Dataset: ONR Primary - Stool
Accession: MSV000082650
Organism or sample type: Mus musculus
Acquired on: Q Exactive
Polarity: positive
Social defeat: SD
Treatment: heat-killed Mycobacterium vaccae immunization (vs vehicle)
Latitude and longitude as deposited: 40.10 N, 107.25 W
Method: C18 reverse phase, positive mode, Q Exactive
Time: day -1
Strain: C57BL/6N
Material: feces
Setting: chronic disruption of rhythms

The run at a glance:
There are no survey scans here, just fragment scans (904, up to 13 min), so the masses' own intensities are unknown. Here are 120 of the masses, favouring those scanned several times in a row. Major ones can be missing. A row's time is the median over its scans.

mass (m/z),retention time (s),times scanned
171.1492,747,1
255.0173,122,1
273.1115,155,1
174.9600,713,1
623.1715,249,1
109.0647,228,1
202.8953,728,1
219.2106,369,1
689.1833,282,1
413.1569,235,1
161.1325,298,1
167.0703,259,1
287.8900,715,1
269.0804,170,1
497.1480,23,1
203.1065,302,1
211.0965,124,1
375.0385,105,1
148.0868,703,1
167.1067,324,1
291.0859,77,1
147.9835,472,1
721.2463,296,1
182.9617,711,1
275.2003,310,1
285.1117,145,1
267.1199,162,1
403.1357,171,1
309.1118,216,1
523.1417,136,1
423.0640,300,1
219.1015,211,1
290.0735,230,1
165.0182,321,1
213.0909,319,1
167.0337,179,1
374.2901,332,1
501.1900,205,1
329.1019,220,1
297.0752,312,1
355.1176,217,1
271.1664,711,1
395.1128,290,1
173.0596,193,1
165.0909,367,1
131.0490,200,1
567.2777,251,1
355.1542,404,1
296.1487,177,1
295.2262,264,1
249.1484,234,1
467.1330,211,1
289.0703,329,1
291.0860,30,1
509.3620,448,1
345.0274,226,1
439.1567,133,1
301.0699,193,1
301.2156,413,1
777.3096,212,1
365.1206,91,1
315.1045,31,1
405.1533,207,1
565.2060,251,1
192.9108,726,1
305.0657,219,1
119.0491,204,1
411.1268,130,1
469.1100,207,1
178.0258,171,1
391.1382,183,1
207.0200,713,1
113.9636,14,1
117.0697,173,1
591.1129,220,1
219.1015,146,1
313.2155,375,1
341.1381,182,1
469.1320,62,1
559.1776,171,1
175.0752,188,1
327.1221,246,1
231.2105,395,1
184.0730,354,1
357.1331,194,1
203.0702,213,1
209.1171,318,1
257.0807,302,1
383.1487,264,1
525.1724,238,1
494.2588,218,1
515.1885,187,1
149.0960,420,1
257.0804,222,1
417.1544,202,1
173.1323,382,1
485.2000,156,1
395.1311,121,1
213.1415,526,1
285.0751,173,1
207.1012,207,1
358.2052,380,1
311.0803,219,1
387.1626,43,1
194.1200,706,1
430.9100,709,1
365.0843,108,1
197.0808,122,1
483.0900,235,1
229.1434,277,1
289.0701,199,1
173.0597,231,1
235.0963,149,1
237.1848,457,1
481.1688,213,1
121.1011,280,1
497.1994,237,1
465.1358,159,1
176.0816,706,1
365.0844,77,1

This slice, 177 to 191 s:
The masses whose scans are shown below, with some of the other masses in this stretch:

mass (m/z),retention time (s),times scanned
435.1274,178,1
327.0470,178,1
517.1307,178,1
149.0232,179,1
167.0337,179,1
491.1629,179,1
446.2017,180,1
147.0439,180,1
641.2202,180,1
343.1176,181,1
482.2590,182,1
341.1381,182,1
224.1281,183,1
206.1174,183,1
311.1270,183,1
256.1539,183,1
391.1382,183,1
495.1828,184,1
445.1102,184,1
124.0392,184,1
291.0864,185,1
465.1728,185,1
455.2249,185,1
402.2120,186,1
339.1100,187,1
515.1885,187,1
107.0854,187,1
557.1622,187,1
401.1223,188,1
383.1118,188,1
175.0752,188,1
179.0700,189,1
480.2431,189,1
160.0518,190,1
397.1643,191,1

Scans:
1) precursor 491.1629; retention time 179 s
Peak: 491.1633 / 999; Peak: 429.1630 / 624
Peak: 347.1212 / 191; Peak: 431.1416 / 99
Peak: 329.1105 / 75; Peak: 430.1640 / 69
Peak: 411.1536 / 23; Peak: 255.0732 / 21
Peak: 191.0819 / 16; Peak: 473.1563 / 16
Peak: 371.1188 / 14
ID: Losses from the precursor: C2H4O2 to 431.1416, C6H10O5 to 329.1105. Tentative formulas, best first: C27H27N2O5S+, score 0.60. The first would be C27H26N2O5S as [M+H]+. If C27H27N2O5S+: fragment formulas: 431.1416 C25H23N2O3S+, 429.1630 C26H25N2O2S+, 347.1212 C21H19N2OS+, 329.1105 C21H17N2S+.

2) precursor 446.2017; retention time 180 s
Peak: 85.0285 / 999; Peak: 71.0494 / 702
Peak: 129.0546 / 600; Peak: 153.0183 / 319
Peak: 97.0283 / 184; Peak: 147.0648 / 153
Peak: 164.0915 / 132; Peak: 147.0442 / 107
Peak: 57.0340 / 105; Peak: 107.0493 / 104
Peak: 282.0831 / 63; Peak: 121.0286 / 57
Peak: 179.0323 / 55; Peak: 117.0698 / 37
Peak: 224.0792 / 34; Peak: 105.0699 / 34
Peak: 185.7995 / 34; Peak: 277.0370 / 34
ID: C20H32NO10+; most likely C20H28O10 as [M+NH4]+. No structure assigned. (p = 0.99).
Annotated peaks:
164.0915: C6H14NO4+
153.0183: C7H5O4+
147.0648: C6H11O4+
147.0442: C9H7O2+
129.0546: C6H9O3+
121.0286: C7H5O2+
107.0493: C7H7O+
97.0283: C5H5O2+
85.0285: C4H5O2+
71.0494: C4H7O+
57.0340: C3H5O+
Candidates for C20H28O10 [M+NH4]+, with the chance of each:
0.18 ptelatoside b, C=Cc1ccc(OC2OC(CO)C(O)C(O)C2OC2OC(C)C(O)C(O)C2O)cc1
0.16 C=Cc1ccc(OC2OC(COC3OC(C)C(O)C(O)C3O)C(O)C(O)C2O)cc1
0.66 something else

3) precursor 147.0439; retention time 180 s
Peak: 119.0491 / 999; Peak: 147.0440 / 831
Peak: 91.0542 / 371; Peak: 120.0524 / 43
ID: Ion formula C9H7O2+; adduct and structure open. (p = 1.00).
Annotated peaks:
147.0440: precursor
119.0491: C8H7O+
91.0542: C7H7+

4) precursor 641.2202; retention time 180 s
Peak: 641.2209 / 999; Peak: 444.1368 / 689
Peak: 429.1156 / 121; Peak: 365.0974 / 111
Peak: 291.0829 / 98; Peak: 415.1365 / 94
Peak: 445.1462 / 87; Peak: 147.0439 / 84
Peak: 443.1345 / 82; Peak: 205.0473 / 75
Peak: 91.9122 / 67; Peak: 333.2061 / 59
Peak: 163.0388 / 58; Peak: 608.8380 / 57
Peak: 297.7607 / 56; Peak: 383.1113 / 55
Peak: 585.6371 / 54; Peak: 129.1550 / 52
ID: Tentative composition C31H38NaO13+.

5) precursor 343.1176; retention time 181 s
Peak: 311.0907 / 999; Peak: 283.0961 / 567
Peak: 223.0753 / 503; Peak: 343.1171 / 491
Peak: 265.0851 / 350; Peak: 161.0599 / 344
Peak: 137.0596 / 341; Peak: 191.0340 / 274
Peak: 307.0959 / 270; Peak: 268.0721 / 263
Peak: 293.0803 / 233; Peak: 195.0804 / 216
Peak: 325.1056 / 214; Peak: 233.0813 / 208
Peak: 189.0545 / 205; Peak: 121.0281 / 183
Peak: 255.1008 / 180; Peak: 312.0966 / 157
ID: Ion formula C19H19O6+; adduct and structure open. (p = 1.00).
Annotated peaks:
343.1171: precursor
311.0907: C18H15O5+
307.0959: C19H15O4+
293.0803: C18H13O4+
283.0961: C17H15O4+
268.0721: C16H12O4+•
265.0851: C17H13O3+
255.1008: C16H15O3+
233.0813: C13H13O4+
223.0753: C15H11O2+
195.0804: C14H11O+
191.0340: C10H7O4+
189.0545: C11H9O3+
161.0599: C10H9O2+
137.0596: C8H9O2+
121.0281: C7H5O2+

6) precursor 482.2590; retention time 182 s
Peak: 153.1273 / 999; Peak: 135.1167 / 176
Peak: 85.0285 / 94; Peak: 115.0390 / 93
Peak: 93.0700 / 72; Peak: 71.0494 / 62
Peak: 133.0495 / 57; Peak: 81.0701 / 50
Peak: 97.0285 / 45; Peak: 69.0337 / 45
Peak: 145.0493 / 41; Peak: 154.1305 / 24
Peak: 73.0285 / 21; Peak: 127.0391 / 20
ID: C21H40NO11+; most likely C21H36O11 as [M+NH4]+. No structure assigned. (p = 0.98).
Annotated peaks:
153.1273: C10H17O+
145.0493: C6H9O4+
135.1167: C10H15+
133.0495: C5H9O4+
115.0390: C5H7O3+
97.0285: C5H5O2+
93.0700: C7H9+
85.0285: C4H5O2+
81.0701: C6H9+
71.0494: C4H7O+
69.0337: C4H5O+
Candidates for C21H36O11 [M+NH4]+, with the chance of each:
0.13 C=CC1(C)CCC(C(C)(C)OC2OC(COC3OCC(O)(CO)C3O)C(O)C(O)C2O)O1
0.04 CC1(C)C2CCC(O)(COC3OC(COC4OCC(O)(CO)C4O)C(O)C(O)C3O)C1C2
0.04 CC1(C)OC2(C)CCC1CC2OC1OC(COC2OCC(O)(CO)C2O)C(O)C(O)C1O
0.04 Linalool oxide D 3-[apiosyl-(1->6)-glucoside], C=CC1(C)CCC(OC2OC(COC3OCC(O)(CO)C3O)C(O)C(O)C2O)C(C)(C)O1
0.75 something else

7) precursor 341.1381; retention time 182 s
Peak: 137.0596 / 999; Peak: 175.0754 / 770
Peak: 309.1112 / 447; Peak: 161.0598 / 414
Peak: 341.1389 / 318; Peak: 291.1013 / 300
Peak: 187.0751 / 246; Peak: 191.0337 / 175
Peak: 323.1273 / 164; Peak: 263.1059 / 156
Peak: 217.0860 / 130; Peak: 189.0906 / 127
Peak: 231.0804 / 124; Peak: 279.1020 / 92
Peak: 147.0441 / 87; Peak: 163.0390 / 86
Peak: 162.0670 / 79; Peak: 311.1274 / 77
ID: Ion formula C20H21O5+; adduct and structure open. (p = 1.00).
Annotated peaks:
341.1389: precursor
323.1273: C20H19O4+
311.1274: C19H19O4+
309.1112: C19H17O4+
291.1013: C19H15O3+
279.1020: C18H15O3+
263.1059: C18H15O2+
231.0804: C17H11O+
217.0860: C13H13O3+
191.0337: C10H7O4+
189.0906: C12H13O2+
187.0751: C12H11O2+
175.0754: C11H11O2+
163.0390: C9H7O3+
161.0598: C10H9O2+
147.0441: C9H7O2+
137.0596: C8H9O2+

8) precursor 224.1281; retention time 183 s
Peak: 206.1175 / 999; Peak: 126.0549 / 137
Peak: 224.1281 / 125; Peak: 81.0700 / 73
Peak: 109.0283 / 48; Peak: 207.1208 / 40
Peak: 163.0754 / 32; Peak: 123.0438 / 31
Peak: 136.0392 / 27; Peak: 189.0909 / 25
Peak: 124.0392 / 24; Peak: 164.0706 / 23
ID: Ion formula C12H18NO3+; adduct and structure open. (p = 1.00). Class: Benzoxazines.
Annotated peaks:
224.1281: precursor
206.1175: C12H16NO2+
126.0549: C6H8NO2+
109.0283: C6H5O2+
81.0700: C6H9+

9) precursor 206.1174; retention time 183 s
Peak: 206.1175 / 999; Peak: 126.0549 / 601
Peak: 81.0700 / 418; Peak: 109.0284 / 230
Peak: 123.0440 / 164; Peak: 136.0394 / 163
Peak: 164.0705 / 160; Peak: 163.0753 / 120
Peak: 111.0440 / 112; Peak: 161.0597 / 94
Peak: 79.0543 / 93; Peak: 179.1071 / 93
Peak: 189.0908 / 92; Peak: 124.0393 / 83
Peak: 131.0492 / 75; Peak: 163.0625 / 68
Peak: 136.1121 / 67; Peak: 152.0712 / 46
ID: Ion formula C12H16NO2+; adduct and structure open. (p = 0.97).
Annotated peaks:
206.1175: precursor
189.0908: C12H13O2+
179.1071: C11H15O2+
164.0705: C9H10NO2+
163.0753: C10H11O2+
163.0625: C9H9NO2+•
161.0597: C10H9O2+
152.0712: C8H10NO2+
136.1121: C9H14N+
136.0394: C7H6NO2+
131.0492: C9H7O+
126.0549: C6H8NO2+
124.0393: C6H6NO2+
123.0440: C7H7O2+
111.0440: C6H7O2+
109.0284: C6H5O2+
81.0700: C6H9+
79.0543: C6H7+

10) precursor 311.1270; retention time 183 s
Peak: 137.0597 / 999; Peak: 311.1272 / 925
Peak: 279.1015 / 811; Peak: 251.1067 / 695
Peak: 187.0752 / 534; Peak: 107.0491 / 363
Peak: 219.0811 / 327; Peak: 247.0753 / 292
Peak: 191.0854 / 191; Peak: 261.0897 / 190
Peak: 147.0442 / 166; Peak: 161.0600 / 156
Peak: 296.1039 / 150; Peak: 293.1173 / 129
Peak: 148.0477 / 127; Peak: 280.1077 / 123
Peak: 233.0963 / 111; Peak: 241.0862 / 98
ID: Ion formula C19H19O4+; adduct and structure open. (p = 0.99).
Annotated peaks:
311.1272: precursor
296.1039: C18H16O4+•
293.1173: C19H17O3+
279.1015: C18H15O3+
251.1067: C17H15O2+
247.0753: C17H11O2+
241.0862: C15H13O3+
233.0963: C17H13O+
219.0811: C16H11O+
191.0854: C15H11+
187.0752: C12H11O2+
161.0600: C10H9O2+
147.0442: C9H7O2+
137.0597: C8H9O2+
107.0491: C7H7O+

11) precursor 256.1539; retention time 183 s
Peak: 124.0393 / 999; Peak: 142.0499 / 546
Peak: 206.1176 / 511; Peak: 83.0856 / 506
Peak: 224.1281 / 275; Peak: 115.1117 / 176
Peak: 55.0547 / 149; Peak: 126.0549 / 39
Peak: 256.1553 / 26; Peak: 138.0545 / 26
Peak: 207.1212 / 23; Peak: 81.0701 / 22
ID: Tentative composition C13H22NO4+. (p = 0.78).
Annotated peaks:
256.1553: precursor
224.1281: C12H18NO3+
206.1176: C12H16NO2+
142.0499: C6H8NO3+
124.0393: C6H6NO2+
115.1117: C7H15O+
83.0856: C6H11+
55.0547: C4H7+

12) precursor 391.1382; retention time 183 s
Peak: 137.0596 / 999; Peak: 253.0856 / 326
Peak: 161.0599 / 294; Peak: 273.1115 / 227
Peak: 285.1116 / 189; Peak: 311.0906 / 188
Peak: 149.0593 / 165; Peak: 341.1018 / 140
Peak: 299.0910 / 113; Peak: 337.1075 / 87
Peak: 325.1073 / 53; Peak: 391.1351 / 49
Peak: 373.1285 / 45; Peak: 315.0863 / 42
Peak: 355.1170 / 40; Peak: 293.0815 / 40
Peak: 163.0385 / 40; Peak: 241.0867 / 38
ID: C20H23O8+; most likely C20H22O8 as [M+H]+. No structure assigned. (p = 0.75).
Annotated peaks:
391.1351: precursor
373.1285: C20H21O7+
355.1170: C20H19O6+
341.1018: C19H17O6+
337.1075: C20H17O5+
325.1073: C19H17O5+
315.0863: C17H15O6+
311.0906: C18H15O5+
299.0910: C17H15O5+
285.1116: C17H17O4+
273.1115: C16H17O4+
253.0856: C16H13O3+
161.0599: C10H9O2+
149.0593: C9H9O2+
137.0596: C8H9O2+
Candidates for C20H22O8 [M+H]+, with the chance of each:
0.14 COc1cc(C2Oc3c(OC)cc(C(=O)C(O)CO)cc3C2CO)ccc1O
0.86 something else

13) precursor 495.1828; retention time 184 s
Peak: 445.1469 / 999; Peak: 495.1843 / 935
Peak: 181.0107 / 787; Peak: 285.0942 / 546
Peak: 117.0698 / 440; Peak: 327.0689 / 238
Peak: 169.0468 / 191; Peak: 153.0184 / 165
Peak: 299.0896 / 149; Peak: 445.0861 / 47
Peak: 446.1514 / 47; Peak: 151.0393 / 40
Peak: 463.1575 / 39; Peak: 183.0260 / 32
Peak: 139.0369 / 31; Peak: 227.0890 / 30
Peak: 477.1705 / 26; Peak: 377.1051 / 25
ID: Tentative composition C22H32NaO11+. (p = 0.74).
Annotated peaks:
495.1843: precursor
327.0689: C12H16NaO9+
299.0896: C15H16NaO5+
285.0942: C11H18NaO7+
181.0107: C6H6NaO5+
169.0468: C6H10NaO4+
153.0184: C7H5O4+
151.0393: C8H7O3+
117.0698: C9H9+

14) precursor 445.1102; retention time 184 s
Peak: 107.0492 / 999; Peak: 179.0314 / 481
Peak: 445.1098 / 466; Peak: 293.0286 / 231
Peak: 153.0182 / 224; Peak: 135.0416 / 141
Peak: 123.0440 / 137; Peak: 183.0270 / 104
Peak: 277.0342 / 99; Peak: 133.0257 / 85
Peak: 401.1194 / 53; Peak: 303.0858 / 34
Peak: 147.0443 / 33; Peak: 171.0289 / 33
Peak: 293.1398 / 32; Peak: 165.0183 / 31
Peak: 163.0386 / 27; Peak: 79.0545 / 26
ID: Low-mass fragments fit 123.0440 C7H7O2+, 107.0492 C7H7O+. Tentative formulas, best first: C20H22NaO10+, score 0.48.

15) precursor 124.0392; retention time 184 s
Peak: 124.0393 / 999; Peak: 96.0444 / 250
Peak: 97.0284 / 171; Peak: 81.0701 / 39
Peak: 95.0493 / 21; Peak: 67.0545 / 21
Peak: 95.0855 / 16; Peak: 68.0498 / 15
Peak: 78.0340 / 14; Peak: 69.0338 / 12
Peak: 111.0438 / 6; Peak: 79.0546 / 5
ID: Ion formula C6H6NO2+; adduct and structure open. (p = 1.00).
Annotated peaks:
124.0393: precursor
97.0284: C5H5O2+
96.0444: C5H6NO+
78.0340: C5H4N+
69.0338: C4H5O+
68.0498: C4H6N+

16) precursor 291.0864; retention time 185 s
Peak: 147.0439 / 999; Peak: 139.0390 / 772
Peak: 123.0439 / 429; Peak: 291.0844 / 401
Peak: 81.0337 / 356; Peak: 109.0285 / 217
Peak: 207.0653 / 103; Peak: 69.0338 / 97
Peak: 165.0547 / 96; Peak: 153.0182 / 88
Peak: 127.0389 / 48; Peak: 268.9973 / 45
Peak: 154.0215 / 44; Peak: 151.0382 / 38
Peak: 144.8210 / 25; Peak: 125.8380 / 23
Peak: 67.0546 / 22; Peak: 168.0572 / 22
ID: [M+H]+ of C15H14O6; probably epicatechin, Oc1cc(O)c2c(c1)OC(c1ccc(O)c(O)c1)C(O)C2 or a near isomer. (p = 0.80). Class: Flavonoids.
Annotated peaks:
291.0844: precursor
207.0653: C11H11O4+
165.0547: C9H9O3+
153.0182: C7H5O4+
147.0439: C9H7O2+
139.0390: C7H7O3+
127.0389: C6H7O3+
123.0439: C7H7O2+
109.0285: C6H5O2+
81.0337: C5H5O+
69.0338: C4H5O+
Candidates for C15H14O6 [M+H]+, with the chance of each:
0.39 epicatechin, Oc1cc(O)c2c(c1)OC(c1ccc(O)c(O)c1)C(O)C2
0.61 something else

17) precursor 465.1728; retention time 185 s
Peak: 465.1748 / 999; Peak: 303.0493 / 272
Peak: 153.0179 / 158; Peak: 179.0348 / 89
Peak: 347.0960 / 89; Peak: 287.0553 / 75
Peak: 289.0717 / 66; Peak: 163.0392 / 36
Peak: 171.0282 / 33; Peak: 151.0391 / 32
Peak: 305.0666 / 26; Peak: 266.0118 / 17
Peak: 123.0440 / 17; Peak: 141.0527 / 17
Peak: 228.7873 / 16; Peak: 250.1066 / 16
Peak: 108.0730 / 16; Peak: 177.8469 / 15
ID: Low-mass fragments fit 123.0440 C7H7O2+.

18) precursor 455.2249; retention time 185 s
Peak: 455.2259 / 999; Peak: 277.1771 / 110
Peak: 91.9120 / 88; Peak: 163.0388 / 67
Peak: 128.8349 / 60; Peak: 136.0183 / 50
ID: Tentative composition C21H36NaO9+.

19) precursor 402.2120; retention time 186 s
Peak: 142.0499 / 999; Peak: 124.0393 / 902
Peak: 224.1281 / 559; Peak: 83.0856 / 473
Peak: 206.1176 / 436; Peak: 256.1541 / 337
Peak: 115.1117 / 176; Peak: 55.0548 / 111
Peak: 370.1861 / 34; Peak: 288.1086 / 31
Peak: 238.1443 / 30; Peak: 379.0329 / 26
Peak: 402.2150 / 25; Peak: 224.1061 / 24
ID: Tentative composition C19H32NO8+. (p = 0.74).
Annotated peaks:
402.2150: precursor
256.1541: C13H22NO4+
224.1281: C12H18NO3+
206.1176: C12H16NO2+
142.0499: C6H8NO3+
124.0393: C6H6NO2+
115.1117: C7H15O+
83.0856: C6H11+
55.0548: C4H7+

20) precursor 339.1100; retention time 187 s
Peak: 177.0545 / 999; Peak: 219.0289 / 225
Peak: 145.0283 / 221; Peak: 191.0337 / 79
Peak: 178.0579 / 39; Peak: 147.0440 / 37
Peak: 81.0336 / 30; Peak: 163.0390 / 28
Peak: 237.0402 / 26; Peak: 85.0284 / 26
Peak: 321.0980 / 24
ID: Tentative formulas, best first: C15H20N2O5P+, score 0.18; C16H20ClN2O4+, score 0.09.

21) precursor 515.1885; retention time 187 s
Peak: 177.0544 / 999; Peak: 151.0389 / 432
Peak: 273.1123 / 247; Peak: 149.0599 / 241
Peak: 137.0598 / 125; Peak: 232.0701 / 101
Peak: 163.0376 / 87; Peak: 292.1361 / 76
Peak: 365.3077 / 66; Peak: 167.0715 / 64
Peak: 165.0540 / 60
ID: C27H31O10+; most likely C27H30O10 as [M+H]+. No structure assigned. (p = 0.78).
Annotated peaks:
273.1123: C16H17O4+
177.0544: C10H9O3+
165.0540: C9H9O3+
151.0389: C8H7O3+
149.0599: C9H9O2+
137.0598: C8H9O2+
Candidates for C27H30O10 [M+H]+, with the chance of each:
0.34 COc1cc(C(CO)C(=O)c2ccc(OC(CO)C(O)c3ccc(O)c(OC)c3)c(OC)c2)ccc1O
0.66 something else

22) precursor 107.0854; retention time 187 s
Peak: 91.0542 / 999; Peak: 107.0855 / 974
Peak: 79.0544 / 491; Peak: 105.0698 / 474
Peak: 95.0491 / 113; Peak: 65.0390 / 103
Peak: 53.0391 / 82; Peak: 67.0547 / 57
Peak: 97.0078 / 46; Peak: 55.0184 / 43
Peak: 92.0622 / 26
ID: Ion formula C8H11+; adduct and structure open. (p = 1.00).
Annotated peaks:
107.0855: precursor
91.0542: C7H7+
79.0544: C6H7+
67.0547: C5H7+
65.0390: C5H5+
53.0391: C4H5+

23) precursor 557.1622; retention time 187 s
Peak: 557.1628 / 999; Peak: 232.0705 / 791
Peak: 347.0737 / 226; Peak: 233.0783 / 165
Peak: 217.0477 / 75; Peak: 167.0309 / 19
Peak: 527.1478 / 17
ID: Ion formula C26H30NaO12+; adduct and structure open. (p = 0.96).
Annotated peaks:
557.1628: precursor
347.0737: C15H16NaO8+
233.0783: C11H14NaO4+
232.0705: C11H13NaO4+•
217.0477: C10H10NaO4+

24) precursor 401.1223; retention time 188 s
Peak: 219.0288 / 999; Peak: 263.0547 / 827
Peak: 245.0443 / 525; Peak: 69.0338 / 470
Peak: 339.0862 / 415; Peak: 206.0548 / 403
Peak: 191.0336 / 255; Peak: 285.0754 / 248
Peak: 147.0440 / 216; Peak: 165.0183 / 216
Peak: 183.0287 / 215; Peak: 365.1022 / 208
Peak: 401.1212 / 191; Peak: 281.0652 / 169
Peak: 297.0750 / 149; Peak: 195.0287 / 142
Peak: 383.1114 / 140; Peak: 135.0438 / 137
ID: C21H21O8+; most likely C21H20O8 as [M+H]+. No structure assigned. (p = 0.78).
Annotated peaks:
401.1212: precursor
383.1114: C21H19O7+
365.1022: C21H17O6+
339.0862: C19H15O6+
297.0750: C17H13O5+
285.0754: C16H13O5+
281.0652: C13H13O7+
263.0547: C13H11O6+
245.0443: C13H9O5+
219.0288: C11H7O5+
195.0287: C9H7O5+
191.0336: C10H7O4+
183.0287: C8H7O5+
165.0183: C8H5O4+
147.0440: C9H7O2+
135.0438: C8H7O2+
69.0338: C4H5O+
Candidates, with the chance of each:
0.05 CC1OC(c2c(O)cc(O)c3c2OC(c2ccc(O)cc2)CC3=O)C(O)C(O)C1O as [M+H-H2O]+
0.04 O=C1CC(c2ccc(O)cc2)Oc2c1c(O)cc1c2C2OC(CO)C(O)CC2O1 as [M+H]+
0.03 O=C1CC(c2ccc(O)cc2)Oc2cc3c(c(O)c21)C1OC(CO)C(O)CC1O3 as [M+H]+
0.03 CC1OC(c2c(O)cc3c(c2O)C(=O)CC(c2ccc(O)cc2)O3)C(O)C(O)C1O as [M+H-H2O]+
0.85 something else

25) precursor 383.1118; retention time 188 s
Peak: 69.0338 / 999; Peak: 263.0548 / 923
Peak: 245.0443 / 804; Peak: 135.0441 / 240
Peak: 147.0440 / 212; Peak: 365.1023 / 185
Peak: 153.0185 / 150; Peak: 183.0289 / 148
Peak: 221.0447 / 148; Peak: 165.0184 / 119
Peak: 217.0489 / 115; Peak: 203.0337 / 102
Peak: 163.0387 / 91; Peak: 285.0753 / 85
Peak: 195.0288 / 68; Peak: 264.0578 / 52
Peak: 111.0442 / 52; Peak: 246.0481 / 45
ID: Elutes with scan 24, and together they fit one molecule, C21H20O8, as [M+H]+ there and [M+H-H2O]+ here. So this ion is probably C21H19O7+.
Annotated peaks:
365.1023: C21H17O6+
285.0753: C16H13O5+
263.0548: C13H11O6+
245.0443: C13H9O5+
221.0447: C11H9O5+
217.0489: C12H9O4+
203.0337: C11H7O4+
195.0288: C9H7O5+
183.0289: C8H7O5+
165.0184: C8H5O4+
163.0387: C9H7O3+
153.0185: C7H5O4+
147.0440: C9H7O2+
135.0441: C8H7O2+
111.0442: C6H7O2+
69.0338: C4H5O+

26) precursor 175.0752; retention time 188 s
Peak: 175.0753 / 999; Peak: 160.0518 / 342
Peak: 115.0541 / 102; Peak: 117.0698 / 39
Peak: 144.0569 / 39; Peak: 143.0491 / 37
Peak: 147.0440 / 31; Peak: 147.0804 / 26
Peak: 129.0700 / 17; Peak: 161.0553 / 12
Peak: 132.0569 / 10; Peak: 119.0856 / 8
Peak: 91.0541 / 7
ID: Ion formula C11H11O2+; adduct and structure open. (p = 1.00).
Annotated peaks:
175.0753: precursor
160.0518: C10H8O2+•
147.0804: C10H11O+
147.0440: C9H7O2+
144.0569: C10H8O+•
143.0491: C10H7O+
129.0700: C10H9+
117.0698: C9H9+
115.0541: C9H7+
Candidates, with the chance of each:
0.27 Dehydrozingerone, COc1cc(C=CC(C)=O)ccc1O as [M+H-H2O]+
0.06 8-Methoxynaphthalene-1-ol, COc1cccc2cccc(O)c12 as [M+H]+
0.67 something else

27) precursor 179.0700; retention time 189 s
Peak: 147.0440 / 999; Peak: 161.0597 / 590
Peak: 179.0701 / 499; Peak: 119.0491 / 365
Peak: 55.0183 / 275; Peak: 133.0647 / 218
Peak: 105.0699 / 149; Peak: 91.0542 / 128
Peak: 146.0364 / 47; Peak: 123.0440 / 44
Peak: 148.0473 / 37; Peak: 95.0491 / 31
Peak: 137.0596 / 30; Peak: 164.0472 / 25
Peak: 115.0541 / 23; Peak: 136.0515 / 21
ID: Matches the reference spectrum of Coniferyl aldehyde. Formula C10H10O3, ion [M+H]+, structure COc1cc(C=CC=O)ccc1O. (Benzenoids / Phenols).
Annotated peaks:
179.0701: precursor
161.0597: C10H9O2+
147.0440: C9H7O2+ coumaroyl acylium
137.0596: C8H9O2+
133.0647: C9H9O+
123.0440: C7H7O2+ (piece *c1ccc(O)c(OC)c1)
119.0491: C8H7O+
115.0541: C9H7+
105.0699: C8H9+
95.0491: C6H7O+
91.0542: C7H7+ benzyl/tropylium
55.0183: C3H3O+

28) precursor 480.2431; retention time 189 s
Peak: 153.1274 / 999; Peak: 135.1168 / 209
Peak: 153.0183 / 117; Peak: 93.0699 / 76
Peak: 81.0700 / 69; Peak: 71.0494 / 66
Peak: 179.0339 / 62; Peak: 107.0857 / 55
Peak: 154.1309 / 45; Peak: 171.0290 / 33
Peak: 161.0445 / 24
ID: C21H38NO11+; most likely C21H34O11 as [M+NH4]+. No structure assigned. (p = 0.95).
Annotated peaks:
179.0339: C9H7O4+
153.1274: C10H17O+
153.0183: C7H5O4+
135.1168: C10H15+
107.0857: C8H11+
93.0699: C7H9+
81.0700: C6H9+
71.0494: C4H7O+

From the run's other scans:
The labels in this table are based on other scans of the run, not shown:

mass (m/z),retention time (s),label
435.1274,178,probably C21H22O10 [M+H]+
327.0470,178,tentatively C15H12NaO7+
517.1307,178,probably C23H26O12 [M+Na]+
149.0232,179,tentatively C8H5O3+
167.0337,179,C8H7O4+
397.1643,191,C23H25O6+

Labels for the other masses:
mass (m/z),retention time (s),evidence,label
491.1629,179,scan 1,not assigned
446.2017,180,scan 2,probably C20H28O10 [M+NH4]+
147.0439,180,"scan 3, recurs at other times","C9H7O2+ (perhaps background, or a peak's tail)"
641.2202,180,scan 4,tentatively C31H38NaO13+
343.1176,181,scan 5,C19H19O6+
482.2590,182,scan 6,probably C21H36O11 [M+NH4]+
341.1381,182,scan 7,C20H21O5+
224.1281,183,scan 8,C12H18NO3+
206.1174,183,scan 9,C12H16NO2+
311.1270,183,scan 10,C19H19O4+
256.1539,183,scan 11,tentatively C13H22NO4+
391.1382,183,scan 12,probably C20H22O8 [M+H]+
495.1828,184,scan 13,tentatively C22H32NaO11+
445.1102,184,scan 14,not assigned
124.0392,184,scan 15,C6H6NO2+
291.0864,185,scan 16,"likely epicatechin or an isomer, C15H14O6 [M+H]+"
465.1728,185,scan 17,not assigned
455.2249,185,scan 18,tentatively C21H36NaO9+
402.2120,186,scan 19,tentatively C19H32NO8+
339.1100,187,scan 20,not assigned
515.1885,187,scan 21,probably C27H30O10 [M+H]+
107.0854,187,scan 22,C8H11+
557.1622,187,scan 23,C26H30NaO12+
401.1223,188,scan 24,probably C21H20O8 [M+H]+
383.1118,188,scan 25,probably C21H18O7 [M+H]+
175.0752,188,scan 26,C11H11O2+
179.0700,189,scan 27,"putatively Coniferyl aldehyde, C10H10O3 [M+H]+"
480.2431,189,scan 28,probably C21H34O11 [M+NH4]+
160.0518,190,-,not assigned